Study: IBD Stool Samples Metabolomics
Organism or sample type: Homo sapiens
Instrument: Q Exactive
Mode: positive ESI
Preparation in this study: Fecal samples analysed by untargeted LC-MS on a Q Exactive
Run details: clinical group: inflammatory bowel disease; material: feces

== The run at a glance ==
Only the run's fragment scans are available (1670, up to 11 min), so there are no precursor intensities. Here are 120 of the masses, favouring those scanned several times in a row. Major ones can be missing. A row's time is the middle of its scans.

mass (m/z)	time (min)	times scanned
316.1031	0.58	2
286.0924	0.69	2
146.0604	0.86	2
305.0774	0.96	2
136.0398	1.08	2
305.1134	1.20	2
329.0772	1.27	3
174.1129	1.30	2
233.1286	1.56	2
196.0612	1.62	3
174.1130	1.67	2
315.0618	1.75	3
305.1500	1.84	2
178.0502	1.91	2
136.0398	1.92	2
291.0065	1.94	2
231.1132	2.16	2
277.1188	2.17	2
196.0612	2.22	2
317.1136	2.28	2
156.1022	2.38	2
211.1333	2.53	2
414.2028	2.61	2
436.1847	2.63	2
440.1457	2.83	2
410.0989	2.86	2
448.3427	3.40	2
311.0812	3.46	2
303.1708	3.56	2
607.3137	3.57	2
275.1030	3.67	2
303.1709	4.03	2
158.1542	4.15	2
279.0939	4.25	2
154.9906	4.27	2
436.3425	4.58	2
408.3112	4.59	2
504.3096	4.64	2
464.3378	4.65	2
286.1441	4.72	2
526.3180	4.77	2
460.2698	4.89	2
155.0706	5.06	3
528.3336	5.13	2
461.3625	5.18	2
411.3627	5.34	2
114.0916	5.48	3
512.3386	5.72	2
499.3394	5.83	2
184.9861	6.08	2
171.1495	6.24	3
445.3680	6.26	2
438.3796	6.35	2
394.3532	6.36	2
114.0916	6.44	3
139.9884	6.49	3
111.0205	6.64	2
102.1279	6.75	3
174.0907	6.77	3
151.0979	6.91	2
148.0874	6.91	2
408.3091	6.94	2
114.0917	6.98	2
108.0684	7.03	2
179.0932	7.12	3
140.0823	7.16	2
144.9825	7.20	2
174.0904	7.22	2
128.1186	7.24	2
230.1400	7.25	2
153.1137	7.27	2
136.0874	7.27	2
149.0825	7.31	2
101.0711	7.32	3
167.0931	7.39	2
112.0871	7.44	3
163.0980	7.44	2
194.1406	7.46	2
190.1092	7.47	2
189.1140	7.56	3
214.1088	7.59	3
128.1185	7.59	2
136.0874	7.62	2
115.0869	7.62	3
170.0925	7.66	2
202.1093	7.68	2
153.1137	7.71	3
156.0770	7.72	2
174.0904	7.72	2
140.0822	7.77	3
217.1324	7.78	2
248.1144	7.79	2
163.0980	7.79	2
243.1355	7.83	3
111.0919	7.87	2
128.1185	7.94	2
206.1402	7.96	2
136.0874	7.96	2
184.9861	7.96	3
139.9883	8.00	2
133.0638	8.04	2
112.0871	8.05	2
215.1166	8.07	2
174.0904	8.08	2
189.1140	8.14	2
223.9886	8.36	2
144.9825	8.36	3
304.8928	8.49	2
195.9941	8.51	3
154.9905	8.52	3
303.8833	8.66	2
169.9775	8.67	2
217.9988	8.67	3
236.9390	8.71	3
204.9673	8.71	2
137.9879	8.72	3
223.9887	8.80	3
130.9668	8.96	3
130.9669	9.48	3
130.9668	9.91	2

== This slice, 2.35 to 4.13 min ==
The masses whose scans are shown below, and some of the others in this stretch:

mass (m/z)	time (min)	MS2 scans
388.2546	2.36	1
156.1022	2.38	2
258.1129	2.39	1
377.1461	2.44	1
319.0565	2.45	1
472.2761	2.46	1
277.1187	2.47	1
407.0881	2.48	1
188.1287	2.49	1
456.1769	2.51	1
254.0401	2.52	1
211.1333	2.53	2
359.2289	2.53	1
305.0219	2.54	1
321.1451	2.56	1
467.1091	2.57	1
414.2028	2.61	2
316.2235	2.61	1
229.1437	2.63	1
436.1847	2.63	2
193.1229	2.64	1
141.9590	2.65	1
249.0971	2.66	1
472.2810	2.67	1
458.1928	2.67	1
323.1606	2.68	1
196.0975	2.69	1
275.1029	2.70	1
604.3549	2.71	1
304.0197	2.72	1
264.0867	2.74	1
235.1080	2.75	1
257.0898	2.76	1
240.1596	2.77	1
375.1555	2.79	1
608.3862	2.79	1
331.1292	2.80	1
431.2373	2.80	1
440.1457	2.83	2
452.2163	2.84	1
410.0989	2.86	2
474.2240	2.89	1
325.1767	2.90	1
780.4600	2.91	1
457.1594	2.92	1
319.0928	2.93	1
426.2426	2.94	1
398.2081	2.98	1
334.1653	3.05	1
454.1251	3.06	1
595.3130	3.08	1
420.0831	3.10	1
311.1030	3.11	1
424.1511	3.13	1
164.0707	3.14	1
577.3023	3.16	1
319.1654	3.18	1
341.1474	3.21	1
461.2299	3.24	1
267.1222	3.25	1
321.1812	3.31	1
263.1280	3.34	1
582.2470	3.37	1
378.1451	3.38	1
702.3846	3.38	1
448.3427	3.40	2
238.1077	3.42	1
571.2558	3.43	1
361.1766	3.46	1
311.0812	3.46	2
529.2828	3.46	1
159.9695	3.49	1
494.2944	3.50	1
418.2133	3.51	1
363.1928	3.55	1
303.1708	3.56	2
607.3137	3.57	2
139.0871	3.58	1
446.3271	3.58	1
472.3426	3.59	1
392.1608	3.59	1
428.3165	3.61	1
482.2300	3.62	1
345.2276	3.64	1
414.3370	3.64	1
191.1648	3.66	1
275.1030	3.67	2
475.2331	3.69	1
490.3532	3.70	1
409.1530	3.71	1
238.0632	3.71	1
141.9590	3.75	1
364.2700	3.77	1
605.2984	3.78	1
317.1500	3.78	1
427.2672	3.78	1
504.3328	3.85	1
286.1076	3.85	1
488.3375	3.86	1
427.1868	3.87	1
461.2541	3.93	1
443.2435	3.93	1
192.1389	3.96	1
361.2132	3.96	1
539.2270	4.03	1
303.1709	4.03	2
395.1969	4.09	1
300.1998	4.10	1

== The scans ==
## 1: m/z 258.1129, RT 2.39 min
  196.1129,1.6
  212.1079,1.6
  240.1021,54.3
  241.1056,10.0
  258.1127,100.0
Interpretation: Ion C15H16NO3+, likely [M+H]+ of C15H15NO3; structure open.
Annotated peaks: m/z 240.1021 C15H14NO2+; m/z 258.1127 precursor

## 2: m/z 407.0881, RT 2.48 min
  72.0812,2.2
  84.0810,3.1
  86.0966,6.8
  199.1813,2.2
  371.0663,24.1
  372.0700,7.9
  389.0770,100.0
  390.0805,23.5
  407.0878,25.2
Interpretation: Ion formula probably C21H15N2O7+.
Annotated peaks: m/z 371.0663 C21H11N2O5+; m/z 389.0770 C21H13N2O6+; m/z 407.0878 precursor
Chance of each structure for C21H14N2O7 [M+H]+: COc1ccc(Nc2ccc(O)c3c2C(=O)c2c([N+](=O)[O-])ccc(O)c2C3=O)cc1 0.08; O=C1c2c(O)ccc([N+](=O)[O-])c2C(=O)c2c(O)ccc(Nc3cccc(CO)c3)c21 0.05; other 0.87

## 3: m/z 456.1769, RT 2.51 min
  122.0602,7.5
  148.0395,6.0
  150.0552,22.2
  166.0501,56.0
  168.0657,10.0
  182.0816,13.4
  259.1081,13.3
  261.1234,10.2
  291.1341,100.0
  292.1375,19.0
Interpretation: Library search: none. No formula scored well. Low-mass fragments fit 168.0657 C8H10NO3+, 122.0602 C7H8NO+.

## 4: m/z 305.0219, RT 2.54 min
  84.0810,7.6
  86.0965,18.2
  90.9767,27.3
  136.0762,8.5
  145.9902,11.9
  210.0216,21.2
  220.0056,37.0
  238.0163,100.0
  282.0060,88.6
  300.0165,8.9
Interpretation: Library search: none. No formula scored well. Low-mass fragments fit 86.0965 C5H12N+, 84.0810 C5H10N+.

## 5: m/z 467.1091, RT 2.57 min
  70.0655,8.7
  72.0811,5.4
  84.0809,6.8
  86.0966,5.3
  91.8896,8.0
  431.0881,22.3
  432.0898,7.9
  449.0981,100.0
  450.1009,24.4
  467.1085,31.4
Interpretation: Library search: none. Ranked ion formulas (unconfirmed): C23H19N2O9+ 0.79. If right, neutral C23H18N2O9, [M+H]+. Under C23H19N2O9+: fragments: 449.0981 C23H17N2O8+, 431.0881 C23H15N2O7+, 84.0809 C5H10N+, 70.0655 C4H8N+. Losses from the precursor: H2O to 449.0981, 2 H2O to 431.0881.

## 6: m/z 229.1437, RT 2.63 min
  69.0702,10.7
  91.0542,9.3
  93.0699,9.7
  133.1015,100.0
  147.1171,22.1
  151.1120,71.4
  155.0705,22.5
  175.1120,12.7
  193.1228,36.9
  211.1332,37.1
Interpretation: Ion C12H21O4+, likely [M+H]+ of C12H20O4; structure open.
Annotated peaks: m/z 69.0702 C5H9+; m/z 91.0542 C7H7+; m/z 93.0699 C7H9+; m/z 133.1015 C10H13+; m/z 147.1171 C11H15+; m/z 151.1120 C10H15O+; m/z 155.0705 C8H11O3+; m/z 175.1120 C12H15O+; m/z 193.1228 C12H17O2+; m/z 211.1332 C12H19O3+
Chance of each structure for C12H20O4 [M+H]+: 11-hydroxy-9,10-dihydrojasmonic acid, CC(O)CCCC1C(=O)CCC1CC(=O)O 0.09; 12-hydroxy-9,10-dihydrojasmonic acid, O=C(O)CC1CCC(=O)C1CCCCCO 0.06; CCC(O)CCC1C(=O)CCC1CC(=O)O (in silico) 0.03; other 0.82

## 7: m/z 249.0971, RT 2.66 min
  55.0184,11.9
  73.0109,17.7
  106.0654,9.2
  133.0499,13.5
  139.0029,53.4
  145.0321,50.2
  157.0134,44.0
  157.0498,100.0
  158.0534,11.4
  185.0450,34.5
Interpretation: Ion C10H17O7+, likely [M+H]+ of C10H16O7; structure open. Some main peaks are unassigned, so the spectrum may be mixed.

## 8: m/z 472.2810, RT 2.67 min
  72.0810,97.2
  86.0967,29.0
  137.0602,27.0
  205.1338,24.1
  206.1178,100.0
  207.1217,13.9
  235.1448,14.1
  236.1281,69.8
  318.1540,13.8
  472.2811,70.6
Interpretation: Ion C26H38N3O5+, likely [M+H]+ of C26H37N3O5; structure open. Likely class: Phenols.
Annotated peaks: m/z 72.0810 C4H10N+; m/z 86.0967 C5H12N+; m/z 137.0602 C8H9O2+; m/z 205.1338 C12H17N2O+; m/z 206.1178 C12H16NO2+; m/z 235.1448 C13H19N2O2+; m/z 236.1281 C13H18NO3+; m/z 472.2811 precursor
Chance of each structure for C26H37N3O5 [M+H]+: COc1cc(CCC(=O)NCCCN(CCCCN)C(=O)CCc2ccc(O)cc2)ccc1O (in silico) 0.12; COc1cc(CCC(=O)N(CCCCN)CCCNC(=O)CCc2ccc(O)cc2)ccc1O (in silico) 0.05; other 0.83

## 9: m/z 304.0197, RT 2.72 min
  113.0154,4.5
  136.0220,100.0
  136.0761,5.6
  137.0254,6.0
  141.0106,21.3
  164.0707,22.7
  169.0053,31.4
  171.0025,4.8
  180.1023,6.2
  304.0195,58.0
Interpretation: Ion formula probably C15H11ClNO2S+.
Annotated peaks: m/z 113.0154 C6H6Cl+; m/z 136.0220 C7H6NS+; m/z 141.0106 C7H6ClO+; m/z 169.0053 C8H6ClO2+; m/z 304.0195 precursor
Chance of each structure for C15H11ClNO2S [M]+: O=C(O)C(c1ccccc1Cl)[n+]1ccc2sccc2c1 0.14; other 0.86

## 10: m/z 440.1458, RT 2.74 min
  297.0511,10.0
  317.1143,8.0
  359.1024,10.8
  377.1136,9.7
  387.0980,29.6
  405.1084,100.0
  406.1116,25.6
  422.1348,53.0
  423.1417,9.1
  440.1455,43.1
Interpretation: Ion C22H22N3O7+, likely [M+H]+ of C22H21N3O7; structure open.
Annotated peaks: m/z 297.0511 C15H9N2O5+; m/z 317.1143 C16H17N2O5+; m/z 359.1024 C21H15N2O4+; m/z 377.1136 C21H17N2O5+; m/z 387.0980 C22H15N2O5+; m/z 405.1084 C22H17N2O6+; m/z 422.1348 C22H20N3O6+; m/z 440.1455 precursor

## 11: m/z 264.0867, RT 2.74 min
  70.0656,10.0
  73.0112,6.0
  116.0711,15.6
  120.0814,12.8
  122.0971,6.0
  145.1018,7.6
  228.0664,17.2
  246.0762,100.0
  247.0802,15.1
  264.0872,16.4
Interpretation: Ion formula probably C13H14NO5+.
Annotated peaks: m/z 70.0656 C4H8N+; m/z 116.0711 C5H10NO2+; m/z 120.0814 C8H10N+; m/z 145.1018 C11H13+; m/z 228.0664 C13H10NO3+; m/z 246.0762 C13H12NO4+; m/z 264.0872 precursor

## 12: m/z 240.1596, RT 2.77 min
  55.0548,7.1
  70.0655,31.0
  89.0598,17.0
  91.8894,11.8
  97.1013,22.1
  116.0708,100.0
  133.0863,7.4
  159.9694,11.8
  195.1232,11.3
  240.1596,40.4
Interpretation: The ion is C13H22NO3+. Likely class: Carboxylic acids and derivatives.
Annotated peaks: m/z 55.0548 C4H7+; m/z 70.0655 C4H8N+; m/z 97.1013 C7H13+; m/z 116.0708 C5H10NO2+; m/z 240.1596 precursor

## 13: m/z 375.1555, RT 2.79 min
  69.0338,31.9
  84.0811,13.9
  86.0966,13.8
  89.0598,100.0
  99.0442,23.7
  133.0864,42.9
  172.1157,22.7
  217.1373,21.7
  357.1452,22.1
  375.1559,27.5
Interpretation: Ion formula probably C19H23N2O6+.
Annotated peaks: m/z 69.0338 C4H5O+; m/z 84.0811 C5H10N+; m/z 86.0966 C5H12N+; m/z 89.0598 C4H9O2+; m/z 99.0442 C5H7O2+; m/z 133.0864 C6H13O3+; m/z 357.1452 C19H21N2O5+; m/z 375.1559 precursor

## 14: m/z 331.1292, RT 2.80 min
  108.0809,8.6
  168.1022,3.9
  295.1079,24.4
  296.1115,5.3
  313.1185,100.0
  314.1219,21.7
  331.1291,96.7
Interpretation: Ion C17H19N2O5+, likely [M+H]+ of C17H18N2O5; structure open.
Annotated peaks: m/z 108.0809 C7H10N+; m/z 295.1079 C17H15N2O3+; m/z 313.1185 C17H17N2O4+; m/z 331.1291 precursor

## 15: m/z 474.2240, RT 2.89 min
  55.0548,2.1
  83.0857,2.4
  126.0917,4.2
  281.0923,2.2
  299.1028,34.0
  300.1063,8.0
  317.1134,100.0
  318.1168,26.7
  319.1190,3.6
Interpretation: The ion is C24H32N3O7+.
Annotated peaks: m/z 126.0917 C7H12NO+; m/z 299.1028 C16H15N2O4+; m/z 317.1134 C16H17N2O5+

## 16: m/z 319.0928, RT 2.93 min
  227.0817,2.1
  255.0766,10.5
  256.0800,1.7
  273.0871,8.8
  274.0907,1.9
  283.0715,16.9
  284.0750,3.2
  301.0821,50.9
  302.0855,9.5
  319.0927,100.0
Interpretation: The ion is C15H15N2O6+.
Annotated peaks: m/z 227.0817 C13H11N2O2+; m/z 255.0766 C14H11N2O3+; m/z 273.0871 C14H13N2O4+; m/z 283.0715 C15H11N2O4+; m/z 301.0821 C15H13N2O5+; m/z 319.0927 precursor

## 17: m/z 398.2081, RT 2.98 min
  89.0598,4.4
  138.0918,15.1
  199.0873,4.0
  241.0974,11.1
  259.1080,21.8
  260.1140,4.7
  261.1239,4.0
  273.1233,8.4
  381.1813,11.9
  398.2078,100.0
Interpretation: Ion C22H28N3O4+, likely [M+H]+ of C22H27N3O4; structure open.
Annotated peaks: m/z 138.0918 C8H12NO+; m/z 199.0873 C12H11N2O+; m/z 241.0974 C14H13N2O2+; m/z 259.1080 C14H15N2O3+; m/z 261.1239 C14H17N2O3+; m/z 273.1233 C15H17N2O3+; m/z 381.1813 C22H25N2O4+; m/z 398.2078 precursor

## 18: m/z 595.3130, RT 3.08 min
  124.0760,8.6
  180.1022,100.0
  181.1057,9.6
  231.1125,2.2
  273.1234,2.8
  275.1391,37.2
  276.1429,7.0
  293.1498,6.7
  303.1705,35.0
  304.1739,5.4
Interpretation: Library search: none. Ranked ion formulas (unconfirmed): C32H43N4O7+ 0.11. Low-mass fragments fit 124.0760 C7H10NO+.

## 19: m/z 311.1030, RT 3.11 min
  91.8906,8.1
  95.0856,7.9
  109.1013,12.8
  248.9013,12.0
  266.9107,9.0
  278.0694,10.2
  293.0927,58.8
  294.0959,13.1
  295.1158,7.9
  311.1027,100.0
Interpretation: Ion formula probably C17H15N2O4+.

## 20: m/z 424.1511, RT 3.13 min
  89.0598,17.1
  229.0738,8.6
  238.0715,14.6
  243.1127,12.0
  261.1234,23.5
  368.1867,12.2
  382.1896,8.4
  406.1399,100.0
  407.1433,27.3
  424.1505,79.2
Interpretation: Ion formula probably C22H22N3O6+.
Annotated peaks: m/z 238.0715 C11H12NO5+; m/z 243.1127 C14H15N2O2+; m/z 261.1234 C14H17N2O3+; m/z 406.1399 C22H20N3O5+; m/z 424.1505 precursor

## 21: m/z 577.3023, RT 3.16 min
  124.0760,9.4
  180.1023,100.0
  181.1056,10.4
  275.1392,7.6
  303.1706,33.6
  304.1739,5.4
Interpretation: Ion formula probably C32H41N4O6+. This ion alone may not settle the call.
Annotated peaks: m/z 124.0760 C7H10NO+; m/z 180.1023 C10H14NO2+; m/z 275.1392 C15H19N2O3+; m/z 303.1706 C17H23N2O3+

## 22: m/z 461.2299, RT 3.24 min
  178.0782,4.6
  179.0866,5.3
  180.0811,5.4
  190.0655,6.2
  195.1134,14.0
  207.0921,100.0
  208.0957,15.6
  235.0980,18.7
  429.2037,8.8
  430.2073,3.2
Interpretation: Ion C25H29N6O3+, likely [M+H]+ of C25H28N6O3; structure open. Likely class: Benzene and substituted derivatives.
Annotated peaks: m/z 179.0866 C14H11+; m/z 180.0811 C13H10N+; m/z 190.0655 C14H8N+; m/z 195.1134 C10H15N2O2+; m/z 207.0921 C14H11N2+; m/z 235.0980 C14H11N4+; m/z 429.2037 C24H25N6O2+

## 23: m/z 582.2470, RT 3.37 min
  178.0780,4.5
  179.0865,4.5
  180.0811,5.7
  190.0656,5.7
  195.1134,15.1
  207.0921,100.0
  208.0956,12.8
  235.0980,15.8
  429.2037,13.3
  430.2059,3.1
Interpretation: Ion formula probably C31H32N7O5+.
Annotated peaks: m/z 179.0865 C14H11+; m/z 180.0811 C13H10N+; m/z 190.0656 C14H8N+; m/z 195.1134 C10H15N2O2+; m/z 207.0921 C14H11N2+; m/z 429.2037 C24H25N6O2+

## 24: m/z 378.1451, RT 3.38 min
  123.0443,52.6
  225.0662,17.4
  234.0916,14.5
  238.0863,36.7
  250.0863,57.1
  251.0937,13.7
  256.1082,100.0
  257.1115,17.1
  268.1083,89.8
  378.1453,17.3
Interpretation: [M+H]+ of C21H19N3O4; probably CN1CC(=O)N2C(Cc3c([nH]c4ccccc34)C2c2ccc(O)c(O)c2)C1=O or a near isomer.
Annotated peaks: m/z 123.0443 C7H7O2+; m/z 225.0662 C13H9N2O2+; m/z 234.0916 C16H12NO+; m/z 238.0863 C15H12NO2+; m/z 250.0863 C16H12NO2+; m/z 251.0937 C16H13NO2+•; m/z 256.1082 C14H14N3O2+; m/z 268.1083 C15H14N3O2+; m/z 378.1453 precursor

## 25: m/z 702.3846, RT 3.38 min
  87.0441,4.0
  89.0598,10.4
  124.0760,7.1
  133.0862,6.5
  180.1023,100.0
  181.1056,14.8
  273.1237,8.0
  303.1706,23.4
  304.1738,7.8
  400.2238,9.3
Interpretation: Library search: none. No formula scored well. Low-mass fragments fit 133.0862 C6H13O3+, 124.0760 C7H10NO+, 89.0598 C4H9O2+.

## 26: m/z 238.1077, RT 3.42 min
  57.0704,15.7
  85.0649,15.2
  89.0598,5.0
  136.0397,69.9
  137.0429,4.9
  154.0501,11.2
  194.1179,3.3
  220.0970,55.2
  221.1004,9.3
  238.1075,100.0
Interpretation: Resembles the [M+H]+ spectrum of N-Acetyl Mesalazine (CC(=O)Nc1ccc(O)c(C(=O)O)c1, m/z 196.0604); the precursor differs by +C3H6. 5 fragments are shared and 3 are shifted. That gives C12H15NO4 ([M+H]+). Treat the relationship as a lead only.
Annotated peaks: m/z 136.0397 C7H6NO2+; m/z 154.0501 C7H8NO3+; m/z 194.1179 C11H16NO2+; m/z 220.0970 C12H14NO3+; m/z 238.1075 precursor

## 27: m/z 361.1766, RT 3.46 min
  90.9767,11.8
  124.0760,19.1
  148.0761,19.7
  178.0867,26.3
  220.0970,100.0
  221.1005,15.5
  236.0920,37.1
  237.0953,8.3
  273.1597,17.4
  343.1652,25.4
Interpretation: Ion C19H25N2O5+, likely [M+H]+ of C19H24N2O5; structure open.
Annotated peaks: m/z 124.0760 C7H10NO+; m/z 148.0761 C9H10NO+; m/z 178.0867 C10H12NO2+; m/z 220.0970 C12H14NO3+; m/z 236.0920 C12H14NO4+; m/z 273.1597 C16H21N2O2+; m/z 343.1652 C19H23N2O4+

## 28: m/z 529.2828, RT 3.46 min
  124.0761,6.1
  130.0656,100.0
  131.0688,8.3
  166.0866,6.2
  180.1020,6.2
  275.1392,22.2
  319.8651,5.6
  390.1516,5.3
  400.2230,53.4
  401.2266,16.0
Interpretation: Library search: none. No formula scored well. Low-mass fragments fit 130.0656 C9H8N+, 124.0761 C7H10NO+.

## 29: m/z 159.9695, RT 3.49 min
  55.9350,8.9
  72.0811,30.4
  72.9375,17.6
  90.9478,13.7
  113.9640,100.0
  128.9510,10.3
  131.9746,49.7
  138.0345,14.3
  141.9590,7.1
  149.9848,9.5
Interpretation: Reads as inorganic or metal-containing ion.

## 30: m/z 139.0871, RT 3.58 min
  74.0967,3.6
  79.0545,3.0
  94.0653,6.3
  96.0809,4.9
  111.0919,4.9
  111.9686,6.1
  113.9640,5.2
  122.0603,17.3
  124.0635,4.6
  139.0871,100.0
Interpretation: Ion formula probably C7H11N2O+.
Annotated peaks: m/z 79.0545 C6H7+; m/z 94.0653 C6H8N+; m/z 96.0809 C6H10N+; m/z 111.0919 C6H11N2+; m/z 122.0603 C7H8NO+; m/z 139.0871 precursor

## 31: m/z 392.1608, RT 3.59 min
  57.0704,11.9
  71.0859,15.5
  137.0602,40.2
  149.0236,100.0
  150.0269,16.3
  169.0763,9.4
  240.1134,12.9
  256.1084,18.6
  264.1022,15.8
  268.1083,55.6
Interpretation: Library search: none. Ranked ion formulas (unconfirmed): C22H22N3O4+ 0.75. If right, neutral C22H21N3O4, [M+H]+. Under C22H22N3O4+: fragments: 268.1083 C15H14N3O2+, 264.1022 C17H14NO2+, 256.1084 C14H14N3O2+, 240.1134 C14H14N3O+, 169.0763 C11H9N2+, 149.0236 C8H5O3+, 137.0602 C8H9O2+, 71.0859 C5H11+, 57.0704 C4H9+.

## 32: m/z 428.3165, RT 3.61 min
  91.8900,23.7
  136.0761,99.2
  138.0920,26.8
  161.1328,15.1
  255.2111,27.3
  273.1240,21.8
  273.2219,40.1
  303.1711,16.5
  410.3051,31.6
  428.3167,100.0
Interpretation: The ion is C27H42NO3+. Likely class: Steroids and steroid derivatives.
Annotated peaks: m/z 136.0761 C8H10NO+; m/z 138.0920 C8H12NO+; m/z 161.1328 C12H17+; m/z 255.2111 C19H27+; m/z 273.2219 C19H29O+; m/z 410.3051 C27H40NO2+; m/z 428.3167 precursor

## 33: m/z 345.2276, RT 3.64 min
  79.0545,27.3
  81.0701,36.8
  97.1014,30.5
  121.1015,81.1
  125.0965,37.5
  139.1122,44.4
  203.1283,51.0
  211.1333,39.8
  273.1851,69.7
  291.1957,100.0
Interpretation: Ion C18H33O6+, likely [M+H]+ of C18H32O6; structure open.
Annotated peaks: m/z 79.0545 C6H7+; m/z 81.0701 C6H9+; m/z 97.1014 C7H13+; m/z 121.1015 C9H13+; m/z 125.0965 C8H13O+; m/z 139.1122 C9H15O+; m/z 203.1283 C10H19O4+; m/z 211.1333 C12H19O3+; m/z 273.1851 C18H25O2+; m/z 291.1957 C18H27O3+
Chance of each structure for C18H32O6 [M+H]+: delta14-9-PhytoF, CCC(O)C=CC(O)C1CC(O)C(CCCCCCCC(=O)O)O1 0.13; FA 18:2+4O, CCC(O)C1CC(O)C(C=CC(O)CCCCCCCC(=O)O)O1 0.08; delta10-13-PhytoF, CCC1OC(C(O)C=CC(O)CCCCCCCC(=O)O)CC1O 0.06; delta14-10-PhytoF, CCC(O)C=CC1OC(C(O)CCCCCCCC(=O)O)CC1O 0.04; other 0.69

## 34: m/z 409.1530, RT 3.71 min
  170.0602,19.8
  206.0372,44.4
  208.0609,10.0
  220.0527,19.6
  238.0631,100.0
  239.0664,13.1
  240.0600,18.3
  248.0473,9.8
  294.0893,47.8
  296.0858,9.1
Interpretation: Best structure, with high confidence: amlodipine, CCOC(=O)C1=C(COCCN)NC(C)=C(C(=O)OC)C1c1ccccc1Cl (C20H25ClN2O5, [M+H]+).
Annotated peaks: m/z 170.0602 C11H8NO+; m/z 206.0372 C11H9ClNO+; m/z 208.0609 C10H10NO4+; m/z 220.0527 C12H11ClNO+; m/z 238.0631 C12H13ClNO2+; m/z 248.0473 C13H11ClNO2+; m/z 294.0893 C15H17ClNO3+
Chance of each structure for C20H25ClN2O5 [M+H]+: amlodipine, CCOC(=O)C1=C(COCCN)NC(C)=C(C(=O)OC)C1c1ccccc1Cl 0.99; other 0.01

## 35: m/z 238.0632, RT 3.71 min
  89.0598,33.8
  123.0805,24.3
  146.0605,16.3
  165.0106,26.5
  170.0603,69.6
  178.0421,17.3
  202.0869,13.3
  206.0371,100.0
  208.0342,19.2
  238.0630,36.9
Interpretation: Ion C12H13ClNO2+, likely [M+H]+ of C12H12ClNO2; structure open.
Annotated peaks: m/z 123.0805 C8H11O+; m/z 146.0605 C9H8NO+; m/z 165.0106 C9H6ClO+; m/z 170.0603 C11H8NO+; m/z 178.0421 C10H9ClN+; m/z 202.0869 C12H12NO2+; m/z 206.0371 C11H9ClNO+; m/z 238.0630 precursor

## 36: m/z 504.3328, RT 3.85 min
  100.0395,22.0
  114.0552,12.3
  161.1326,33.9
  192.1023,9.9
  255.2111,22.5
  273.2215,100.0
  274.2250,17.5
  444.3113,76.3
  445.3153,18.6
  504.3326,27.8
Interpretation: Ion C29H46NO6+, likely [M+H]+ of C29H45NO6; structure open. Likely class: Steroids and steroid derivatives.
Annotated peaks: m/z 100.0395 C4H6NO2+; m/z 114.0552 C5H8NO2+; m/z 161.1326 C12H17+; m/z 192.1023 C11H14NO2+; m/z 255.2111 C19H27+; m/z 273.2215 C19H29O+; m/z 444.3113 C27H42NO4+; m/z 504.3326 precursor
Chance of each structure for C29H45NO6 [M+H]+: CC(=O)OC1CC(C(=O)O)CNC12OC1CC3C4CCC5CC(O)CCC5(C)C4CCC3(C)C1C2C (in silico) 0.11; other 0.89

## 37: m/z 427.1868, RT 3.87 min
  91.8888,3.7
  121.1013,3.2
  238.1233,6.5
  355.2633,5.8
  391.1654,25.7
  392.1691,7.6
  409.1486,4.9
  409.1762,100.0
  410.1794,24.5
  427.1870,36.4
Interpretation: Ion C23H27N2O6+, likely [M+H]+ of C23H26N2O6; structure open.
Annotated peaks: m/z 238.1233 C16H16NO+; m/z 391.1654 C23H23N2O4+; m/z 409.1762 C23H25N2O5+; m/z 427.1870 precursor

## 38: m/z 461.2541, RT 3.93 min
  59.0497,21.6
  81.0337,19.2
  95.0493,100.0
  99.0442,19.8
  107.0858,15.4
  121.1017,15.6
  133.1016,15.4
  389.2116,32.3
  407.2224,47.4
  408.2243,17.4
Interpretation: The ion is C26H37O7+.
Annotated peaks: m/z 59.0497 C3H7O+; m/z 81.0337 C5H5O+; m/z 95.0493 C6H7O+; m/z 99.0442 C5H7O2+; m/z 107.0858 C8H11+; m/z 121.1017 C9H13+; m/z 133.1016 C10H13+; m/z 389.2116 C26H29O3+; m/z 407.2224 C26H31O4+

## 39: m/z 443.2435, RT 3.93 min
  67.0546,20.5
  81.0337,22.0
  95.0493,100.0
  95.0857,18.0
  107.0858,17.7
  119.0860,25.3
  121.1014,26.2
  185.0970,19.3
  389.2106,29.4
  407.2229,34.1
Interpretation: The ion is C26H35O6+.
Annotated peaks: m/z 67.0546 C5H7+; m/z 81.0337 C5H5O+; m/z 95.0493 C6H7O+; m/z 95.0857 C7H11+; m/z 107.0858 C8H11+; m/z 119.0860 C9H11+; m/z 121.1014 C9H13+; m/z 185.0970 C13H13O+; m/z 407.2229 C26H31O4+

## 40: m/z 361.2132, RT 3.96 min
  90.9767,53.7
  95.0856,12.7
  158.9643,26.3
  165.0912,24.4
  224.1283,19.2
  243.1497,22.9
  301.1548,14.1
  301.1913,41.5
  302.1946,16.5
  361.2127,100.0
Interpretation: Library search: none. No formula scored well. Losses from the precursor: C2H4O2 to 301.1913. Low-mass fragments fit 95.0856 C7H11+.

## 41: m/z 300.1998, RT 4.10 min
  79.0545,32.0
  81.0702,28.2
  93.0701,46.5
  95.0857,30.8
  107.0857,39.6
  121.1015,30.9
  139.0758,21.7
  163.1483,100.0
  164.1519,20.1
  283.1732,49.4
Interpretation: The ion is C16H30NO2S+.
Annotated peaks: m/z 79.0545 C6H7+; m/z 81.0702 C6H9+; m/z 93.0701 C7H9+; m/z 95.0857 C7H11+; m/z 107.0857 C8H11+; m/z 121.1015 C9H13+; m/z 139.0758 C8H11O2+; m/z 163.1483 C12H19+; m/z 283.1732 C16H27O2S+

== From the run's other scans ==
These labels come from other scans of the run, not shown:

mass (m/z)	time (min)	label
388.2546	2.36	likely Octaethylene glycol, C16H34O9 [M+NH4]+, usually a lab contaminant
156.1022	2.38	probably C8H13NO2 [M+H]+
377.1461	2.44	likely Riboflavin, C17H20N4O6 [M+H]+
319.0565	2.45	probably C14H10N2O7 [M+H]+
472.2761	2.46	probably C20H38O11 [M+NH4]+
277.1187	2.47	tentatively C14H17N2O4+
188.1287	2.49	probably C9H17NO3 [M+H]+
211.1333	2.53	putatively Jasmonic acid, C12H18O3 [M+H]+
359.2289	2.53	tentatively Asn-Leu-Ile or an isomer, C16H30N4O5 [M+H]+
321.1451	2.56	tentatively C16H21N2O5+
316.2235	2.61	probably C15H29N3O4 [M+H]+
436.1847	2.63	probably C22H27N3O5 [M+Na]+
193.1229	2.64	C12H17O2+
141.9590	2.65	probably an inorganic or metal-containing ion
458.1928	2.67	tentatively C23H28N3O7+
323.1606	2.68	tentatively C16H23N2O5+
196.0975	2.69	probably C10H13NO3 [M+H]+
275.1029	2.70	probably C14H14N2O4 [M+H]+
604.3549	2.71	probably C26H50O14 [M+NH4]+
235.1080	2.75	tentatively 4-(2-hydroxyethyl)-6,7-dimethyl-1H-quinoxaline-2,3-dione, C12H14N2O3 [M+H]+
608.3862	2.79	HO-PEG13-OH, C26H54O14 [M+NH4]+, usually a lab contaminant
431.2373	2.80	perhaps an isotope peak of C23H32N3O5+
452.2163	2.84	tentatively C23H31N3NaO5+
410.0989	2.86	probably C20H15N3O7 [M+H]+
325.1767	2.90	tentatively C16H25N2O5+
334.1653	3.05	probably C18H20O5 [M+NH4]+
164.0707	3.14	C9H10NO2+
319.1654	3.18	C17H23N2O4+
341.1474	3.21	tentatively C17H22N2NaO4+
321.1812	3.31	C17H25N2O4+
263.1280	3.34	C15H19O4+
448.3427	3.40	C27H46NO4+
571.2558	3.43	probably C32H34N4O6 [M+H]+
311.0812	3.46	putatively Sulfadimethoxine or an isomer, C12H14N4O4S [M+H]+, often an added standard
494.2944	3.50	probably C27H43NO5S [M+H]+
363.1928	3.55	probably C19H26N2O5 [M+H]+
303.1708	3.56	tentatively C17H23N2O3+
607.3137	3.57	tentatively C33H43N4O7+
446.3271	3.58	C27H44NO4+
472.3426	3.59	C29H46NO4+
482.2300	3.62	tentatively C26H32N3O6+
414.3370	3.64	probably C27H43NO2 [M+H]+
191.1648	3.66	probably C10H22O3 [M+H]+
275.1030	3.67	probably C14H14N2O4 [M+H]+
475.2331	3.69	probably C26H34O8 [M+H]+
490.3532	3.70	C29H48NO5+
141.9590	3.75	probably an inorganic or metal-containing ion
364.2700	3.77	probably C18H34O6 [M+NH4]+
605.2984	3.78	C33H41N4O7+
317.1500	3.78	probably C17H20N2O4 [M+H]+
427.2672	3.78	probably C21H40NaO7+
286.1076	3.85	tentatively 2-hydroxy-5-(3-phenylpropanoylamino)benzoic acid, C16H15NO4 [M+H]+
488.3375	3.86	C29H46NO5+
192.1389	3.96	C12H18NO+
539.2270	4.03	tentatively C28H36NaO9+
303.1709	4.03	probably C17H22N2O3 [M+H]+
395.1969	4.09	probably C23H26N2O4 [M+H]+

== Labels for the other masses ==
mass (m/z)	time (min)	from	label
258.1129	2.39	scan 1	probably C15H15NO3 [M+H]+
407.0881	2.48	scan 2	tentatively C21H15N2O7+
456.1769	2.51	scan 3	unknown
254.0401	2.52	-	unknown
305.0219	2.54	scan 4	unknown
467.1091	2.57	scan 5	unknown
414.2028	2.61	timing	probably [M+H]+ of the molecule that gives 436.1847 (C22H27N3O5)
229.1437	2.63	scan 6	probably C12H20O4 [M+H]+
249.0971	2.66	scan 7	probably C10H16O7 [M+H]+ (the spectrum may be mixed)
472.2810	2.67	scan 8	probably C26H37N3O5 [M+H]+
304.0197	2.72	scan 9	tentatively C15H11ClNO2S+
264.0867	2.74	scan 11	tentatively C13H14NO5+
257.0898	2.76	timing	probably [M+Na]+ of the molecule that gives 235.1080 (C12H14N2O3)
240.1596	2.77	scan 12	C13H22NO3+
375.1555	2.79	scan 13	tentatively C19H23N2O6+
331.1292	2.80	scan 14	probably C17H18N2O5 [M+H]+
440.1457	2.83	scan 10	probably C22H21N3O7 [M+H]+
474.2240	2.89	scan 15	C24H32N3O7+
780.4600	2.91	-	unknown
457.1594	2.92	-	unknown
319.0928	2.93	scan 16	C15H15N2O6+
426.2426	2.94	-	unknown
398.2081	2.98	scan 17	probably C22H27N3O4 [M+H]+
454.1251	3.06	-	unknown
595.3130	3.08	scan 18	unknown
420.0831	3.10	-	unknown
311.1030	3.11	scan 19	tentatively C17H15N2O4+
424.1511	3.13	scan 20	tentatively C22H22N3O6+
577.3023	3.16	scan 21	tentatively C32H41N4O6+
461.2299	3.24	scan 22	probably C25H28N6O3 [M+H]+
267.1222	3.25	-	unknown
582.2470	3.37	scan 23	tentatively C31H32N7O5+
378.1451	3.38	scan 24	likely CN1CC(=O)N2C(Cc3c([nH]c4ccccc34)C2c2ccc(O)c(O)c2)C1=O or an isomer, C21H19N3O4 [M+H]+
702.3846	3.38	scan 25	unknown
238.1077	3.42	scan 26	probably C12H15NO4 [M+H]+
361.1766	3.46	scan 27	probably C19H24N2O5 [M+H]+
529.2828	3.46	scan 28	unknown
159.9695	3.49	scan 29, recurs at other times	probably an inorganic or metal-containing ion (perhaps background, or a peak's tail)
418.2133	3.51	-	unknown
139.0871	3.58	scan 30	tentatively C7H11N2O+
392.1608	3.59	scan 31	unknown
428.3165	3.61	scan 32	C27H42NO3+
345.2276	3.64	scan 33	probably C18H32O6 [M+H]+
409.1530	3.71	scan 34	amlodipine, C20H25ClN2O5 [M+H]+
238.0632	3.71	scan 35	probably C12H12ClNO2 [M+H]+
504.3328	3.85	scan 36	probably C29H45NO6 [M+H]+
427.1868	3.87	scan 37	probably C23H26N2O6 [M+H]+
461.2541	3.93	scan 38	C26H37O7+
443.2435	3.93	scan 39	C26H35O6+
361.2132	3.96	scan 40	unknown
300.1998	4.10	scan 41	C16H30NO2S+

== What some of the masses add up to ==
- At 2.63 min, 2 masses probably come from one molecule, C22H27N3O5: 436.1847 [M+Na]+ and 414.2028 [M+H]+.
- At 2.75 min, 2 masses probably come from one molecule, tentatively 4-(2-hydroxyethyl)-6,7-dimethyl-1H-quinoxaline-2,3-dione (C12H14N2O3): 235.1080 [M+H]+ and 257.0898 [M+Na]+.